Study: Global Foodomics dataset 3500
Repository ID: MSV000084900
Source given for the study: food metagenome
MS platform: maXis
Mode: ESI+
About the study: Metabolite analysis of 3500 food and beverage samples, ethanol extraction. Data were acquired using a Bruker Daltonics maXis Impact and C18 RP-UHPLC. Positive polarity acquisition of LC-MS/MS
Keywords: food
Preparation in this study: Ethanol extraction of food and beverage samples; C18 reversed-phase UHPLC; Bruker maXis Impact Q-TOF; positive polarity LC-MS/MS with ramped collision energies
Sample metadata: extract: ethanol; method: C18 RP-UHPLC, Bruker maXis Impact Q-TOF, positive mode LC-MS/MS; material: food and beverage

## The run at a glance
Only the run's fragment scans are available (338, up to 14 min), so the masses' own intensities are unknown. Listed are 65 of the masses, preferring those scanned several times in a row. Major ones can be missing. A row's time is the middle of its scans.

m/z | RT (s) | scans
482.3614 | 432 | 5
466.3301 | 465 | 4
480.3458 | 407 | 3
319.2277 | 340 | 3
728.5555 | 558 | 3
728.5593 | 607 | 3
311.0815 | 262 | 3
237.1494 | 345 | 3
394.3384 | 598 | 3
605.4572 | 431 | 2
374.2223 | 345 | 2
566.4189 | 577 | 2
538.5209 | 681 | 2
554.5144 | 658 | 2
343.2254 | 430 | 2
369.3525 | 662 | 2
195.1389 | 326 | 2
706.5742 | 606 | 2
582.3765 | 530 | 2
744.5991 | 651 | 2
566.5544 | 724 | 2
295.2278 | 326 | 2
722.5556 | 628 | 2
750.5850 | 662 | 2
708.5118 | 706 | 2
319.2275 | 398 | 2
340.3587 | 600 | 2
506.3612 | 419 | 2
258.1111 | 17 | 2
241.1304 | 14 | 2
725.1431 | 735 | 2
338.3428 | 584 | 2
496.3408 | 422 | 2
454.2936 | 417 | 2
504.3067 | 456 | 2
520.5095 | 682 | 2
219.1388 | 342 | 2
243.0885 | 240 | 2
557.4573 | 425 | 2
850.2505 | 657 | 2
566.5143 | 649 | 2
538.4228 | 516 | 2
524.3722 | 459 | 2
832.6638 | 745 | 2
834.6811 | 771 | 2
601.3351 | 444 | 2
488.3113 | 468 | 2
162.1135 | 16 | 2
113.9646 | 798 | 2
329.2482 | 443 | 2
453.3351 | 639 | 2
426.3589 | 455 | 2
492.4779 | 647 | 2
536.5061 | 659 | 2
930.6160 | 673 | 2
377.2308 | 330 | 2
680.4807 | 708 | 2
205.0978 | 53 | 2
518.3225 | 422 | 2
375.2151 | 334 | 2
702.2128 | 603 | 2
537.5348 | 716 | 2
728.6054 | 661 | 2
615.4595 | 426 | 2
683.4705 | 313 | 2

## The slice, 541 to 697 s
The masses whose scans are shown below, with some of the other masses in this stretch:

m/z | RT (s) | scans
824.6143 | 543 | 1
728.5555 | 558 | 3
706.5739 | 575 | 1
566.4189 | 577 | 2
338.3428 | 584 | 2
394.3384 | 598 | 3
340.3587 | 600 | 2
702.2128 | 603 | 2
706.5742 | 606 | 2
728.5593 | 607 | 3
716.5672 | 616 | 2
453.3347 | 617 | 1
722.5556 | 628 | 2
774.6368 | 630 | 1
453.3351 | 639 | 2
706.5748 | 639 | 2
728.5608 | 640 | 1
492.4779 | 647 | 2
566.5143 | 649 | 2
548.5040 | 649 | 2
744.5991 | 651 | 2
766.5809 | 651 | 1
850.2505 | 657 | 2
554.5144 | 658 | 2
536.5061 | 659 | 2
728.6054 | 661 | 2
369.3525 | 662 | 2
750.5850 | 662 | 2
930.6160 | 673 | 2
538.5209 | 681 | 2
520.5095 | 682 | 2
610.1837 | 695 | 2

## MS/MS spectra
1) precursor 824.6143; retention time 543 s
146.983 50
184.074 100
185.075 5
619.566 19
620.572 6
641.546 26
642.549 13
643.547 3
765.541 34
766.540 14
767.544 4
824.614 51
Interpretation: Best ion formula, uncertain: C45H88NNaO8P+.
Assigned peaks: m/z 824.614 C45H88NNaO8P+ (precursor); m/z 766.540 C41H78NNaO8P+; m/z 642.549 C39H73NNaO4+; m/z 619.566 C38H76NaO4+; m/z 146.983 C2H5NaO4P+

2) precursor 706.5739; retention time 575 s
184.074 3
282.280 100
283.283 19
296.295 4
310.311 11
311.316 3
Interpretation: Best ion formula, uncertain: C39H81NO7P+.
Ranked candidates for C39H80NO7P [M+H]+: CCCCCCCCCCCCCCCCCCOCC(O)COP(=O)(O)OCCNC(=O)CCCCCCCCCCCCCCC: 6%; not listed: 94%
Assigned peaks: m/z 310.311 C20H40NO+; m/z 282.280 C18H36NO+

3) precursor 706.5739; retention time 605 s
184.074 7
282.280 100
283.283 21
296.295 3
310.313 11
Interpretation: Best ion formula, uncertain: C39H81NO7P+.
Ranked candidates for C39H80NO7P [M+H]+: CCCCCCCCCCCCCCCCCCOCC(O)COP(=O)(O)OCCNC(=O)CCCCCCCCCCCCCCC: 6%; not listed: 94%
Assigned peaks: m/z 310.313 C20H40NO+; m/z 282.280 C18H36NO+; m/z 184.074 C5H15NO4P+

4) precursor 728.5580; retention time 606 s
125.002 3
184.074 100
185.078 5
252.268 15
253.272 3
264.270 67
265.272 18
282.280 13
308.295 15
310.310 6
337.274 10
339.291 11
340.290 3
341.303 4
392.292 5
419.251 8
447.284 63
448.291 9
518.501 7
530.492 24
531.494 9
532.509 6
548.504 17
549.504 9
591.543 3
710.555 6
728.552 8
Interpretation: Ion formula C41H79NO7P+; adduct and structure open. A better scan would help confirm this.
Assigned peaks: m/z 710.555 C41H77NO6P+; m/z 548.504 C35H66NO3+; m/z 339.291 C21H39O3+; m/z 282.280 C18H36NO+; m/z 264.270 C18H34N+; m/z 184.074 C5H15NO4P+

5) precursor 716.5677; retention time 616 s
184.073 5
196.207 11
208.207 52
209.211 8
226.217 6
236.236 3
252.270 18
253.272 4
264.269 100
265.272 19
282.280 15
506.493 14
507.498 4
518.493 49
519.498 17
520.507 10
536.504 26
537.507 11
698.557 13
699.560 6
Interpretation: A weak lead: HexCer 34:1;O3, C40H77NO9, [M+H]+. A better scan would help confirm this.
Assigned peaks: m/z 282.280 C18H36NO+; m/z 264.269 C18H34N+; m/z 252.270 C17H34N+; m/z 208.207 C14H26N+; m/z 196.207 C13H26N+

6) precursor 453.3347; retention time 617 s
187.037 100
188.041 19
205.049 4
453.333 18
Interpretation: Best ion formula, uncertain: C28H46NaO3+.
Ranked candidates for C28H46O3 [M+Na]+: Cc1c(O)cc2c(c1C=O)OC(C)(CCCC(C)CCCC(C)CCCC(C)C)CC2: 11%; Cc1cc(O)c(C=O)c2c1OC(C)(CCCC(C)CCCC(C)CCCC(C)C)CC2: 10%; CC(=O)c1c(O)ccc2c1OC(C)(CCCC(C)CCCC(C)CCCC(C)C)CC2: 6%; CC(=O)c1cc2c(cc1O)OC(C)(CCCC(C)CCCC(C)CCCC(C)C)CC2: 4%; not listed: 69%
Assigned peaks: m/z 453.333 C28H46NaO3+ (precursor); m/z 187.037 C9H8NaO3+

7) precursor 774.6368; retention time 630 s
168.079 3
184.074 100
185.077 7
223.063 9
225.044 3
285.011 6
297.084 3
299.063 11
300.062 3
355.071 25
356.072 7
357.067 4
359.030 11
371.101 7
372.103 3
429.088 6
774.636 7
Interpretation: ether phosphatidylcholine; PC O-36:1; C44H88NO7P; [M+H]+. Only the total of carbons and double bonds is known.
Assigned peaks: m/z 774.636 C44H89NO7P+ (precursor); m/z 184.074 C5H15NO4P+

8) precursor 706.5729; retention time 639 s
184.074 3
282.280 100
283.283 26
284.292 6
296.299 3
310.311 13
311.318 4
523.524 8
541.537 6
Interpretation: Best ion formula, uncertain: C39H81NO7P+.
Ranked candidates for C39H80NO7P [M+H]+: CCCCCCCCCCCCCCCCCCOCC(O)COP(=O)(O)OCCNC(=O)CCCCCCCCCCCCCCC: 6%; not listed: 94%
Assigned peaks: m/z 541.537 C38H69O+; m/z 310.311 C20H40NO+; m/z 282.280 C18H36NO+

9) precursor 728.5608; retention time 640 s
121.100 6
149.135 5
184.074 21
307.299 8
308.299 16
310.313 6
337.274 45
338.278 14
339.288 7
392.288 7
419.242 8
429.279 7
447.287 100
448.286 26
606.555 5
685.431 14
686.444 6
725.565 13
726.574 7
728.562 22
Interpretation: Best ion formula, uncertain: C41H79NO7P+.

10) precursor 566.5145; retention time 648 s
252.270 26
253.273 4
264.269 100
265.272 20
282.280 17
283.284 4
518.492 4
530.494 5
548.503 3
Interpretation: Lipid Cer 35:2;O3 (C35H67NO4, [M+H]+); chains and positions are not fixed.
Assigned peaks: m/z 530.494 C35H64NO2+; m/z 282.280 C18H36NO+; m/z 264.269 C18H34N+; m/z 252.270 C17H34N+

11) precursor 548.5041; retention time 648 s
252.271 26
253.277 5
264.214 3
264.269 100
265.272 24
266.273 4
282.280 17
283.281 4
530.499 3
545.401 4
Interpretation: Elutes with scan 10, and together they fit one molecule, C35H67NO4, as [M+H]+ there and [M+H-H2O]+ here. Going by this scan only: Cer 18:1;O2/17:2, C35H65NO3, [M+H]+; ceramide by its class-specific fragments. Double-bond positions are not determined.
Assigned peaks: m/z 282.280 C18H36NO+; m/z 264.269 C18H34N+; m/z 252.271 C17H34N+

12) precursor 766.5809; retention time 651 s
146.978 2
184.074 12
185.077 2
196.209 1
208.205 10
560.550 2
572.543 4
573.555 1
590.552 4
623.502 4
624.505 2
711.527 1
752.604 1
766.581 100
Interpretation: Best ion formula, uncertain: C44H81NO7P+. A better scan would help confirm this.
Assigned peaks: m/z 766.581 C44H81NO7P+ (precursor); m/z 711.527 C40H74NO7P+•; m/z 590.552 C38H72NO3+; m/z 572.543 C38H70NO2+; m/z 184.074 C5H15NO4P+

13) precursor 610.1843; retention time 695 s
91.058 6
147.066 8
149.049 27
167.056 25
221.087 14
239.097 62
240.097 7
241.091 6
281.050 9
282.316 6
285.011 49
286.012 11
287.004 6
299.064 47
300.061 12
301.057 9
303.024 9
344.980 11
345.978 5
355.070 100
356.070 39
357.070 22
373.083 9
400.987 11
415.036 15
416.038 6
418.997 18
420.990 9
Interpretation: Likely siloxane background ion.

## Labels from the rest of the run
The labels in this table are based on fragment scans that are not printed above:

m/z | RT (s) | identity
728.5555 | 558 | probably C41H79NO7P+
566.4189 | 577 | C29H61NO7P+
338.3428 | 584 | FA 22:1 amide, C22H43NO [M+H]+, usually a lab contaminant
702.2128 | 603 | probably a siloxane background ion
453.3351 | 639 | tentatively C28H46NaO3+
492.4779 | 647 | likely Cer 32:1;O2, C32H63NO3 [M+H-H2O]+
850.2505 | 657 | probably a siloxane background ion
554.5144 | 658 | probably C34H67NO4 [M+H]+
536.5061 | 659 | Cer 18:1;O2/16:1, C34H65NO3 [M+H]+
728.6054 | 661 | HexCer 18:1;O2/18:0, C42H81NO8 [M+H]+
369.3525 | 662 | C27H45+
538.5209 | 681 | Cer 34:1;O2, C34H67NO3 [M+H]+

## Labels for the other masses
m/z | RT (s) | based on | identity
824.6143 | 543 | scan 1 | tentatively C45H88NNaO8P+
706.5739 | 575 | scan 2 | tentatively C39H81NO7P+
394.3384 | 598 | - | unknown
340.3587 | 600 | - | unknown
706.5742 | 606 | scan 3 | tentatively C39H81NO7P+
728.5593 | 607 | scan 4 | probably C41H79NO7P+
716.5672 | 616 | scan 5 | tentatively HexCer 34:1;O3, C40H77NO9 [M+H]+
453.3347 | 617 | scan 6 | tentatively C28H46NaO3+
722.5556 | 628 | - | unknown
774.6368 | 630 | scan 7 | PC O-36:1, C44H88NO7P [M+H]+
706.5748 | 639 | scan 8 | tentatively C39H81NO7P+
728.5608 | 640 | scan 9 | tentatively C41H79NO7P+
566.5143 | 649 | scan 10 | Cer 35:2;O3, C35H67NO4 [M+H]+
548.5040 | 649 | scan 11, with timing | Cer 18:1;O2/17:2, C35H65NO3 [M+H]+, though it may just be [M+H-H2O]+ of the molecule that gives 566.5143 (Cer 35:2;O3)
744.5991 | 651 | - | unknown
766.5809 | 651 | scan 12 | tentatively C44H81NO7P+
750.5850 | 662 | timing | probably [M+Na]+ of the molecule that gives 728.6054 (HexCer 18:1;O2/18:0)
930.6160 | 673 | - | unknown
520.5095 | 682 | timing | probably [M+H-H2O]+ of the molecule that gives 538.5209 (Cer 34:1;O2)
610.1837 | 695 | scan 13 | probably a siloxane background ion

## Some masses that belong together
- At 661 s, 2 masses probably come from one molecule, HexCer 18:1;O2/18:0 (C42H81NO8): 728.6054 [M+H]+ and 750.5850 [M+Na]+.
- At 681 s, 2 masses probably come from one molecule, Cer 34:1;O2 (C34H67NO3): 538.5209 [M+H]+ and 520.5095 [M+H-H2O]+.